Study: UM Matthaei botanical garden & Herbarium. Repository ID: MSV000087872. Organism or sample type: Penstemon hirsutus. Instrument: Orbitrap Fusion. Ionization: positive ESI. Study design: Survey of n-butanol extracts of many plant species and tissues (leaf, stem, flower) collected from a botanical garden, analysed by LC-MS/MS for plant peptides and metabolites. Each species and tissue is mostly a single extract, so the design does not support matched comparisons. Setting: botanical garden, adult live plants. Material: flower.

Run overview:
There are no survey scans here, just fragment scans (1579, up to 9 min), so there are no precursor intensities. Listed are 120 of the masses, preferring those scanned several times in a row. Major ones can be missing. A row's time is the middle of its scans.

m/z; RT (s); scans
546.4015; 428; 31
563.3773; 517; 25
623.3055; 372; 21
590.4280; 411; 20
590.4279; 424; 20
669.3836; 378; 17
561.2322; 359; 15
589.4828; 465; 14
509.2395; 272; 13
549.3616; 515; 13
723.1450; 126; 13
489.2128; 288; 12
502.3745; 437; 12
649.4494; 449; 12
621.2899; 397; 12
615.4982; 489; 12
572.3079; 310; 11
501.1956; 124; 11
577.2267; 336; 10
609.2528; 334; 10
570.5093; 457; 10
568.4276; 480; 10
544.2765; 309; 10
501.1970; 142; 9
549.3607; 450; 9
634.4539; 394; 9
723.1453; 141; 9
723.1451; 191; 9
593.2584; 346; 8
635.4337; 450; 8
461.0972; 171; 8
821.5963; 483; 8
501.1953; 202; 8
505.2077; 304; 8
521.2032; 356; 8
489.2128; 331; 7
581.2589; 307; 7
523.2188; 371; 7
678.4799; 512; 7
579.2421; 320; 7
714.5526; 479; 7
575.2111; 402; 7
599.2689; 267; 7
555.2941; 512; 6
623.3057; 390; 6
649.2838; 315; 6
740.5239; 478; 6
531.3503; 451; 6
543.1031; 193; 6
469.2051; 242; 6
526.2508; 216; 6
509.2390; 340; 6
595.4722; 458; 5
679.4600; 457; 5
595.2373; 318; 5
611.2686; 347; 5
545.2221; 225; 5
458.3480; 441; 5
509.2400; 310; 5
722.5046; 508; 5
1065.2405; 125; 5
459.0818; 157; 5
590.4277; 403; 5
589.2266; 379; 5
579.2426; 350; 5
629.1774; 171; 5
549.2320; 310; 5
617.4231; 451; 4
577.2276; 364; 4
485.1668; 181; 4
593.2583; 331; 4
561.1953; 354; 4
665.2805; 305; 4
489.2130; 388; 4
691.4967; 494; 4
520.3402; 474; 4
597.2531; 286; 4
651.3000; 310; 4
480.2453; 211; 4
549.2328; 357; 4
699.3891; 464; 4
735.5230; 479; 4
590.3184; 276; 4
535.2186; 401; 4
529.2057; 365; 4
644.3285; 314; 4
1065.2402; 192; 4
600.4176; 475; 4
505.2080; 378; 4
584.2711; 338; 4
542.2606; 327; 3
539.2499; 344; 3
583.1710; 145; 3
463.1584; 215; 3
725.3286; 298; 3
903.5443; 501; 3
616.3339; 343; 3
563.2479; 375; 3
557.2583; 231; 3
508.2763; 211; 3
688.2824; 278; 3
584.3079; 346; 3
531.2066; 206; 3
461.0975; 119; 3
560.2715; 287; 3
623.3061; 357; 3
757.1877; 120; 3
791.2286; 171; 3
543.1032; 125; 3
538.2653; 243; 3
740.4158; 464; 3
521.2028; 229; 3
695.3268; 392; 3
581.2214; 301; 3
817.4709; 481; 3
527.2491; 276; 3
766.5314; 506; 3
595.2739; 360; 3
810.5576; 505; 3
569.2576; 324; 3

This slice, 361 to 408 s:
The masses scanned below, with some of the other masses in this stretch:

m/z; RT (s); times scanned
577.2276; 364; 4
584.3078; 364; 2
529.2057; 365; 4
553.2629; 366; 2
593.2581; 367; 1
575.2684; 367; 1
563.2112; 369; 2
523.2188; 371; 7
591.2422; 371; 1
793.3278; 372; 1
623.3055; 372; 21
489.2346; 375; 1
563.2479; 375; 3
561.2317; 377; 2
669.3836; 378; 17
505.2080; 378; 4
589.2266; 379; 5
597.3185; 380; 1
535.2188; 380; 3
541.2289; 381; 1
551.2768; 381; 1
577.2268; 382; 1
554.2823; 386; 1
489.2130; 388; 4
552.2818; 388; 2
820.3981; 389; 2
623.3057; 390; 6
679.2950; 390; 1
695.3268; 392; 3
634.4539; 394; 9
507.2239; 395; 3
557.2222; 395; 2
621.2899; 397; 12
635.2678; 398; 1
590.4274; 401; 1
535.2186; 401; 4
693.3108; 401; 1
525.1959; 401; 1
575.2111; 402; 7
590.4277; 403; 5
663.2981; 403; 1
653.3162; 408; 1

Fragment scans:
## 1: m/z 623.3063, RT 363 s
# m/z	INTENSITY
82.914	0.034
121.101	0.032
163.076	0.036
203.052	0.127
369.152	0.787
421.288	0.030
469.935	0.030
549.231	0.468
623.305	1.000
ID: Best ion formula, uncertain: C30H48NaO12+. This ion alone may not settle the call. Confidence 0.57.
Peak assignments: 121.101: C9H13+; 163.076: C10H11O2+; 203.052: C6H12NaO6+; 369.152: C16H26NaO8+; 549.231: C26H38NaO11+ loss of C4H10O; 623.305: C30H48NaO12+ (precursor)

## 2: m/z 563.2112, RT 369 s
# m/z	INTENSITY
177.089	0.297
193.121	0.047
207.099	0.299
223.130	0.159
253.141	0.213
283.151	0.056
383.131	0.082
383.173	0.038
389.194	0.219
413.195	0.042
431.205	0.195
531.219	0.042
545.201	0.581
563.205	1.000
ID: Precursor loses H2O to 545.201. Candidate ion formulas, none certain: C26H36NaO12+ 0.48; C27H32N4NaO8+ 0.20. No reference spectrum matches.

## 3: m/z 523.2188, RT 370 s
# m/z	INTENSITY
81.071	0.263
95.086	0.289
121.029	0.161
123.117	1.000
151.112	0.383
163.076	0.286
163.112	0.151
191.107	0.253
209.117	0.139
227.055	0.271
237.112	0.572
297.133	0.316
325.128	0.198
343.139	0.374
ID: Best ion formula, uncertain: C26H35O11+. Confidence 0.86.
Peak assignments: 81.071: C6H9+; 95.086: C7H11+; 121.029: C7H5O2+; 123.117: C9H15+; 151.112: C10H15O+; 163.076: C10H11O2+; 163.112: C11H15O+; 191.107: C12H15O2+; 209.117: C12H17O3+; 227.055: C10H11O6+; 237.112: C13H17O4+; 297.133: C15H21O6+; 325.128: C16H21O7+; 343.139: C16H23O8+

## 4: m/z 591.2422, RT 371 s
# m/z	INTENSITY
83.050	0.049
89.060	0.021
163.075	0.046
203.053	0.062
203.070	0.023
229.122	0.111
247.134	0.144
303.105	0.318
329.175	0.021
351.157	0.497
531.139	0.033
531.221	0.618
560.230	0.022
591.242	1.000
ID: Best ion formula, uncertain: C28H40NaO12+. Confidence 0.81.
Peak assignments: 83.050: C5H7O+; 163.075: C10H11O2+; 203.053: C6H12NaO6+; 229.122: C15H17O2+; 247.134: C15H19O3+; 303.105: C11H20NaO8+; 351.157: C20H24NaO4+; 531.221: C26H36NaO10+ loss of C2H4O2; 591.242: C28H40NaO12+ (precursor)

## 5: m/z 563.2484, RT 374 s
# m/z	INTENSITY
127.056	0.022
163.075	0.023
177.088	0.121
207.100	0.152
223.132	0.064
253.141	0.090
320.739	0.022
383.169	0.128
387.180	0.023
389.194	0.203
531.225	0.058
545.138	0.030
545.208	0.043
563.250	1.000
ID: The ion is C29H39O11+. A better scan would help confirm this.

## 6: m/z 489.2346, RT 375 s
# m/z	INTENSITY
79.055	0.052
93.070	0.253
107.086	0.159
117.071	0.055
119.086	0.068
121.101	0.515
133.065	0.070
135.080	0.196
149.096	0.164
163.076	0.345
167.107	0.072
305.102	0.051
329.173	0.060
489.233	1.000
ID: Small ions: 149.096 C10H13O+, 121.101 C9H13+, 119.086 C9H11+, 117.071 C9H9+, 107.086 C8H11+, 93.070 C7H9+, 79.055 C6H7+. Candidate ion formulas, none certain: C24H33N4O7+ 0.09. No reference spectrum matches.

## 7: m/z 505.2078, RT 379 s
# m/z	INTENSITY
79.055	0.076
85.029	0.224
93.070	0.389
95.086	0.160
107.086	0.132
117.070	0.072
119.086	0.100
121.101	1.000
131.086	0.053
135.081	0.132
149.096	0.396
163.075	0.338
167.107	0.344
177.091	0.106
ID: Best ion formula, uncertain: C26H33O10+. Confidence 0.51.
Peak assignments: 79.055: C6H7+; 85.029: C4H5O2+; 93.070: C7H9+; 95.086: C7H11+; 107.086: C8H11+; 117.070: C9H9+; 119.086: C9H11+; 121.101: C9H13+; 131.086: C10H11+; 135.081: C9H11O+; 149.096: C10H13O+; 163.075: C10H11O2+; 167.107: C10H15O2+; 177.091: C11H13O2+

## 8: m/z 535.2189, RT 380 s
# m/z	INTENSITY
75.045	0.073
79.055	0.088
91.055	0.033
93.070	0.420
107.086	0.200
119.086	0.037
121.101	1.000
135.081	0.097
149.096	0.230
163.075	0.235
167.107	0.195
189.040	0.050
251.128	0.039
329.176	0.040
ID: The ion is C27H35O11+. Confidence 0.97.
Peak assignments: 75.045: C3H7O2+; 79.055: C6H7+; 93.070: C7H9+; 107.086: C8H11+; 121.101: C9H13+; 135.081: C9H11O+; 149.096: C10H13O+; 163.075: C10H11O2+; 167.107: C10H15O2+; 189.040: C7H9O6+

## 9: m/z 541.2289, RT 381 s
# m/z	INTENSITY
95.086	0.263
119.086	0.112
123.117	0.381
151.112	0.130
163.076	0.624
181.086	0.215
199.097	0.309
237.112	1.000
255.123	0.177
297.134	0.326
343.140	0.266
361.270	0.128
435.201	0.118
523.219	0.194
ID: Best ion formula, uncertain: C26H37O12+. Confidence 0.90.
Peak assignments: 95.086: C7H11+; 119.086: C9H11+; 123.117: C9H15+; 151.112: C10H15O+; 163.076: C10H11O2+; 181.086: C10H13O3+; 199.097: C10H15O4+; 237.112: C13H17O4+; 255.123: C13H19O5+; 297.134: C15H21O6+; 343.140: C16H23O8+; 435.201: C23H31O8+; 523.219: C26H35O11+ loss of H2O

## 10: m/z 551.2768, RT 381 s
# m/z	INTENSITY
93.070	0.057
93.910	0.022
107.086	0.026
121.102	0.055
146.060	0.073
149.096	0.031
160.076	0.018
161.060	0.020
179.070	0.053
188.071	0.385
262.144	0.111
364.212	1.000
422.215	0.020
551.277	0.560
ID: Small ions: 121.102 C9H13+, 93.070 C7H9+. No confident formula. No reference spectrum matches.

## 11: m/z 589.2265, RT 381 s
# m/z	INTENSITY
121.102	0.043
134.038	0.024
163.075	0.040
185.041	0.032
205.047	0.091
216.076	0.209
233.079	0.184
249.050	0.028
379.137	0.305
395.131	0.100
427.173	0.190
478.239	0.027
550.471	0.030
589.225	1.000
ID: Likely formula C28H38O12 ([M+Na]+, ion C28H38NaO12+). Confidence 0.97.
Peak assignments: 121.102: C9H13+; 163.075: C10H11O2+; 205.047: C9H10NaO4+; 216.076: C11H13NaO3+•; 233.079: C11H14NaO4+; 379.137: C17H24NaO8+; 395.131: C17H24NaO9+; 427.173: C22H28NaO7+; 589.225: C28H38NaO12+ (precursor)

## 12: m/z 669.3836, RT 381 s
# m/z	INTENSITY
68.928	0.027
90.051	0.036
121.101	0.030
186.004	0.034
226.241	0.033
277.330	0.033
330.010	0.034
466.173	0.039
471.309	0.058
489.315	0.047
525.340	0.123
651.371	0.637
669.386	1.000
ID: No confident formula. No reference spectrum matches.

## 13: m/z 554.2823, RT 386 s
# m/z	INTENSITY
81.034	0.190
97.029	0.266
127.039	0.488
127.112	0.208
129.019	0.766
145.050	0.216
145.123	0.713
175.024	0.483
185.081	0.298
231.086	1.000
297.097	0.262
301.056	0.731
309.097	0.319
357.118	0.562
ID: Small ions: 145.123 C8H17O2+, 127.112 C8H15O+, 127.039 C6H7O3+, 97.029 C5H5O2+, 81.034 C5H5O+. No confident formula. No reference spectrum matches.

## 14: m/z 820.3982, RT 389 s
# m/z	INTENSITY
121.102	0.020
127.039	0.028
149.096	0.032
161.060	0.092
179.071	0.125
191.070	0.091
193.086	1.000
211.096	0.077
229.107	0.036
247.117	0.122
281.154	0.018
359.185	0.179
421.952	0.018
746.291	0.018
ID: Best ion formula, uncertain: C38H62NO18+. A better scan would help confirm this. Confidence 0.66.
Peak assignments: 161.060: C10H9O2+; 179.071: C10H11O3+; 191.070: C11H11O3+; 193.086: C11H13O3+; 211.096: C11H15O4+; 247.117: C11H19O6+; 359.185: C21H27O5+

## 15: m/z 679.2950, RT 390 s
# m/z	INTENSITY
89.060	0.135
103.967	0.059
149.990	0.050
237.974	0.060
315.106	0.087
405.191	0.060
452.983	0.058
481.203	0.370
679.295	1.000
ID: Best ion formula, uncertain: C32H48NaO14+. Confidence 0.66.
Peak assignments: 89.060: C4H9O2+; 315.106: C12H20NaO8+; 405.191: C22H29O7+; 481.203: C22H34NaO10+; 679.295: C32H48NaO14+ (precursor)

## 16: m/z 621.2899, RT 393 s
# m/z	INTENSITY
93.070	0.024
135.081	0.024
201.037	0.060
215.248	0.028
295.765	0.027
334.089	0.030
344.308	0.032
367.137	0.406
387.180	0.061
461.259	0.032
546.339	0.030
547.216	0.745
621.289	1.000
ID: Best ion formula, uncertain: C30H46NaO12+. Confidence 0.58.
Peak assignments: 201.037: C6H10NaO6+; 367.137: C16H24NaO8+; 461.259: C19H41O12+; 547.216: C26H36NaO11+ loss of C4H10O; 621.289: C30H46NaO12+ (precursor)

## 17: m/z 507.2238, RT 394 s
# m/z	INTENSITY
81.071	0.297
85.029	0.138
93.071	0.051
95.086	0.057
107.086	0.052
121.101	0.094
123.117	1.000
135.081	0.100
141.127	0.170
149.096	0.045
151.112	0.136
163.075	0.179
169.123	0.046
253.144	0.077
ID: Best ion formula, uncertain: C26H35O10+. Confidence 0.82.
Peak assignments: 81.071: C6H9+; 85.029: C4H5O2+; 93.071: C7H9+; 95.086: C7H11+; 107.086: C8H11+; 121.101: C9H13+; 123.117: C9H15+; 135.081: C9H11O+; 141.127: C9H17O+; 149.096: C10H13O+; 151.112: C10H15O+; 163.075: C10H11O2+; 169.123: C10H17O2+; 253.144: C14H21O4+

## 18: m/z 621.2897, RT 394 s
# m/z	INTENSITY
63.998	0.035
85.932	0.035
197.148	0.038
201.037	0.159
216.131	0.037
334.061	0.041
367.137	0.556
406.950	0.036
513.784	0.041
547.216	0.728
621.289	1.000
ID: Best ion formula, uncertain: C30H46NaO12+. Confidence 0.58.
Peak assignments: 201.037: C6H10NaO6+; 367.137: C16H24NaO8+; 547.216: C26H36NaO11+ loss of C4H10O; 621.289: C30H46NaO12+ (precursor)

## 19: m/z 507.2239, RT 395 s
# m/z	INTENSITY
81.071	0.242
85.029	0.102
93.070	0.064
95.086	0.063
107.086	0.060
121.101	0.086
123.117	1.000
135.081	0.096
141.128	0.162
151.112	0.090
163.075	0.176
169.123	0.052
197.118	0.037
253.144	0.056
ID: Best ion formula, uncertain: C26H35O10+. Confidence 0.82.
Peak assignments: 81.071: C6H9+; 85.029: C4H5O2+; 93.070: C7H9+; 95.086: C7H11+; 107.086: C8H11+; 121.101: C9H13+; 123.117: C9H15+; 135.081: C9H11O+; 141.128: C9H17O+; 151.112: C10H15O+; 163.075: C10H11O2+; 169.123: C10H17O2+; 253.144: C14H21O4+

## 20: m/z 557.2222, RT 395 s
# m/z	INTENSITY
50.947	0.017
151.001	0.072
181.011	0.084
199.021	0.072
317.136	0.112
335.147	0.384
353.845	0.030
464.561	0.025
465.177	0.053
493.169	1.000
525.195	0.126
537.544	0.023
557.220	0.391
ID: Best ion formula, uncertain: C24H38NaO13+. A better scan would help confirm this. Confidence 0.57.
Peak assignments: 151.001: C5H4NaO4+; 181.011: C6H6NaO5+; 199.021: C6H8NaO6+; 317.136: C16H22NaO5+; 335.147: C16H24NaO6+; 465.177: C23H29O10+; 525.195: C23H34NaO12+ loss of CH4O; 557.220: C24H38NaO13+ (precursor)
Candidates for C24H38O13 [M+Na]+, with the chance of each: 0.42 CC(O)CC(=O)OC(C)CC(=O)OC(C)CC(=O)OC(C)CC(=O)OC(C)CC(=O)OC(C)CC(=O)O; 0.58 none of these

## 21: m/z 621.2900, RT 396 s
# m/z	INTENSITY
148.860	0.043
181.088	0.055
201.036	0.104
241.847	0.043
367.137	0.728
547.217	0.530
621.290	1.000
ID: Best ion formula, uncertain: C30H46NaO12+. Confidence 0.58.
Peak assignments: 201.036: C6H10NaO6+; 367.137: C16H24NaO8+; 547.217: C26H36NaO11+ loss of C4H10O; 621.290: C30H46NaO12+ (precursor)

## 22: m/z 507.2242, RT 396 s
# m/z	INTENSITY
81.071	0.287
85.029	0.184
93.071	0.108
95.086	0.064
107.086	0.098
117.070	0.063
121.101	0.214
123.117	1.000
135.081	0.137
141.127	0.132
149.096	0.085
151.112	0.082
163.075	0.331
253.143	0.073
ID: Best ion formula, uncertain: C26H35O10+. Confidence 0.82.
Peak assignments: 81.071: C6H9+; 85.029: C4H5O2+; 93.071: C7H9+; 95.086: C7H11+; 107.086: C8H11+; 117.070: C9H9+; 121.101: C9H13+; 123.117: C9H15+; 135.081: C9H11O+; 141.127: C9H17O+; 149.096: C10H13O+; 151.112: C10H15O+; 163.075: C10H11O2+; 253.143: C14H21O4+

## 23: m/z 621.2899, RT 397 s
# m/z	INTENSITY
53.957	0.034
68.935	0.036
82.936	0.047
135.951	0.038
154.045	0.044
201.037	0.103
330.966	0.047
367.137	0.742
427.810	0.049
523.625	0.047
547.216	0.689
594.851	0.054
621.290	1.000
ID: Best ion formula, uncertain: C30H46NaO12+. Confidence 0.58.
Peak assignments: 201.037: C6H10NaO6+; 367.137: C16H24NaO8+; 547.216: C26H36NaO11+ loss of C4H10O; 621.290: C30H46NaO12+ (precursor)

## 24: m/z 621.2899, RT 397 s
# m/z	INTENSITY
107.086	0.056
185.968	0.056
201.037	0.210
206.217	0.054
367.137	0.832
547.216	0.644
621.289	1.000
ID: Best ion formula, uncertain: C30H46NaO12+. Confidence 0.58.
Peak assignments: 107.086: C8H11+; 201.037: C6H10NaO6+; 367.137: C16H24NaO8+; 547.216: C26H36NaO11+ loss of C4H10O; 621.289: C30H46NaO12+ (precursor)

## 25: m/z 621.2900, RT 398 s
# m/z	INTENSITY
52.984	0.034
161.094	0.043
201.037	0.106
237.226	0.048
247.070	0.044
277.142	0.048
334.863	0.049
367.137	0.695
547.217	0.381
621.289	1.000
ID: Best ion formula, uncertain: C30H46NaO12+. Confidence 0.58.
Peak assignments: 161.094: C9H14NaO+; 201.037: C6H10NaO6+; 277.142: C14H22NaO4+; 367.137: C16H24NaO8+; 547.217: C26H36NaO11+ loss of C4H10O; 621.289: C30H46NaO12+ (precursor)

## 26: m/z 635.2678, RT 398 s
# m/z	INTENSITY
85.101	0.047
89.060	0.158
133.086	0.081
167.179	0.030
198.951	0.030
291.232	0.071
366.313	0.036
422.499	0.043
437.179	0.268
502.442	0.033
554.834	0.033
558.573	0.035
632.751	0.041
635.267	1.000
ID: Best ion formula, uncertain: C30H44NaO13+. Confidence 0.64.
Peak assignments: 85.101: C6H13+; 89.060: C4H9O2+; 133.086: C6H13O3+; 167.179: C12H23+; 291.232: C19H31O2+; 437.179: C20H30NaO9+; 635.267: C30H44NaO13+ (precursor)

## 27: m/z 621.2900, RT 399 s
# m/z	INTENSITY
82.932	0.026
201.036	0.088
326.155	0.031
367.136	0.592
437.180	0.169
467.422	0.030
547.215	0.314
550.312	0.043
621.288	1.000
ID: Best ion formula, uncertain: C30H46NaO12+. Confidence 0.58.
Peak assignments: 367.136: C16H24NaO8+; 547.215: C26H36NaO11+ loss of C4H10O; 621.288: C30H46NaO12+ (precursor)

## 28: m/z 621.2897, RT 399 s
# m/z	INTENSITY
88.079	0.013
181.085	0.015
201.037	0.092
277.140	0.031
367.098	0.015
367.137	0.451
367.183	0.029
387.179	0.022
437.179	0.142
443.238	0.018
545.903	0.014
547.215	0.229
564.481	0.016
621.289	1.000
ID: Best ion formula, uncertain: C30H46NaO12+. Confidence 0.58.
Peak assignments: 201.037: C6H10NaO6+; 277.140: C14H22NaO4+; 367.137: C16H24NaO8+; 547.215: C26H36NaO11+ loss of C4H10O; 621.289: C30H46NaO12+ (precursor)

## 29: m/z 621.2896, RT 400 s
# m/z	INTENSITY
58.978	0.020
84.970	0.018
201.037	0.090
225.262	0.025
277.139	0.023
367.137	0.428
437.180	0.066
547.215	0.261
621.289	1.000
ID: Best ion formula, uncertain: C30H46NaO12+. Confidence 0.58.
Peak assignments: 201.037: C6H10NaO6+; 367.137: C16H24NaO8+; 547.215: C26H36NaO11+ loss of C4H10O; 621.289: C30H46NaO12+ (precursor)

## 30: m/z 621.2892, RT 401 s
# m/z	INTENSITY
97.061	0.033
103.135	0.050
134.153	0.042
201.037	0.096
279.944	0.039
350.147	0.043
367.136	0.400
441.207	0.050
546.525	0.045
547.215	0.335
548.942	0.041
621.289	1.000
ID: Best ion formula, uncertain: C30H46NaO12+. Confidence 0.58.
Peak assignments: 201.037: C6H10NaO6+; 367.136: C16H24NaO8+; 547.215: C26H36NaO11+ loss of C4H10O; 621.289: C30H46NaO12+ (precursor)

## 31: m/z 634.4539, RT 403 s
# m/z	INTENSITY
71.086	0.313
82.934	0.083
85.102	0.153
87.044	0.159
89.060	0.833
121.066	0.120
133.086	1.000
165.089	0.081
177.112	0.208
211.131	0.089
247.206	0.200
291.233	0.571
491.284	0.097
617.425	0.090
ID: C33H60O10, [M+NH4]+: Nonoxynol-9 or an isomer (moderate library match). CCCCCCCCCc1ccc(OCCOCCOCCOCCOCCOCCOCCOCCOCCO)cc1. (Benzenoids / Phenol ethers).
Peak assignments: 71.086: C5H11+; 85.102: C6H13+; 87.044: C4H7O2+; 89.060: C4H9O2+; 121.066: C8H9O+; 133.086: C6H13O3+; 177.112: C8H17O4+; 247.206: C17H27O+; 291.233: C19H31O2+; 491.284: C24H43O10+; 617.425: C33H61O10+ loss of NH3

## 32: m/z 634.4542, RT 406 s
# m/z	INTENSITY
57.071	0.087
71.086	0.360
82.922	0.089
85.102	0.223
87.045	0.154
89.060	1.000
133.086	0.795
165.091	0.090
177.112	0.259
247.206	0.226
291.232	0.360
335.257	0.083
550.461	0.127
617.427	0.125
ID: [M+NH4]+, C33H60O10, CCCCCCCCCc1ccc(OCCOCCOCCOCCOCCOCCOCCOCCOCCO)cc1, Nonoxynol-9 [level 2]. Class: Phenol ethers.
Peak assignments: 57.071: C4H9+ (piece *CCCC); 71.086: C5H11+ (piece *CCCCC); 85.102: C6H13+ (piece *CCCCCC); 87.045: C4H7O2+; 89.060: C4H9O2+ (piece *CCOCCO); 133.086: C6H13O3+ (piece *CCOCCOCCO); 165.091: C10H13O2+; 177.112: C8H17O4+ (piece *CCOCCOCCOCCO); 247.206: C17H27O+ (piece *CCOc1ccc(CCCCCCCCC)cc1); 291.232: C19H31O2+ (piece *CCOCCOc1ccc(CCCCCCCCC)cc1); 335.257: C21H35O3+ (piece *CCOCCOCCOc1ccc(CCCCCCCCC)cc1); 617.427: C33H61O10+ loss of NH3

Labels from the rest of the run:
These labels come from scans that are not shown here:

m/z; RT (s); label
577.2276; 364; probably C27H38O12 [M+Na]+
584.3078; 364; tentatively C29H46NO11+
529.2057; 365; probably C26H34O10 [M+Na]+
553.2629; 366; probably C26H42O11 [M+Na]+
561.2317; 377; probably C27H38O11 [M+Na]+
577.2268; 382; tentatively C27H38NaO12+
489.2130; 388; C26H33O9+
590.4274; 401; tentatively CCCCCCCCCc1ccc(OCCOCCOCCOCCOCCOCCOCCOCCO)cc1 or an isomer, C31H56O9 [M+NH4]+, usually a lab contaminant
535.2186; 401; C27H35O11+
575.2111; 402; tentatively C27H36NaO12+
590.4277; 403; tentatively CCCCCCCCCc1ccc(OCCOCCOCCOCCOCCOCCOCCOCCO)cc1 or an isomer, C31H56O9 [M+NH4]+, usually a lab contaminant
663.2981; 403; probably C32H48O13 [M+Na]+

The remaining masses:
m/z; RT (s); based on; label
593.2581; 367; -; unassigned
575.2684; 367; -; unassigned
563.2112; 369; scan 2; unassigned
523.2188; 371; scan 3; tentatively C26H35O11+
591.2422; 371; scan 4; tentatively C28H40NaO12+
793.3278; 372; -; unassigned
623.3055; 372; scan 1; tentatively C30H48NaO12+
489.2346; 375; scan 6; unassigned
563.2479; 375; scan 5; probably C29H39O11+
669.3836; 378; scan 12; unassigned
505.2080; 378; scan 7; tentatively C26H33O10+
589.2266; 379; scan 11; probably C28H38O12 [M+Na]+
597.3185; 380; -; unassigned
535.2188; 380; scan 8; C27H35O11+
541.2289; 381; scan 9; tentatively C26H37O12+
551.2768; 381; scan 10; unassigned
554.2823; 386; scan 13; unassigned
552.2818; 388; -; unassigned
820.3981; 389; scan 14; tentatively C38H62NO18+
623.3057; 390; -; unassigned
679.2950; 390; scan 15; tentatively C32H48NaO14+
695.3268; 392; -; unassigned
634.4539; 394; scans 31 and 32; putatively Nonoxynol-9, C33H60O10 [M+NH4]+, usually a lab contaminant
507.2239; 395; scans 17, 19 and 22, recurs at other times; tentatively C26H35O10+ (perhaps background, or a peak's tail)
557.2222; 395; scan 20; tentatively C24H38NaO13+
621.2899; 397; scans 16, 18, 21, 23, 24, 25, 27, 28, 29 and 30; tentatively C30H46NaO12+
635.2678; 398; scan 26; tentatively C30H44NaO13+
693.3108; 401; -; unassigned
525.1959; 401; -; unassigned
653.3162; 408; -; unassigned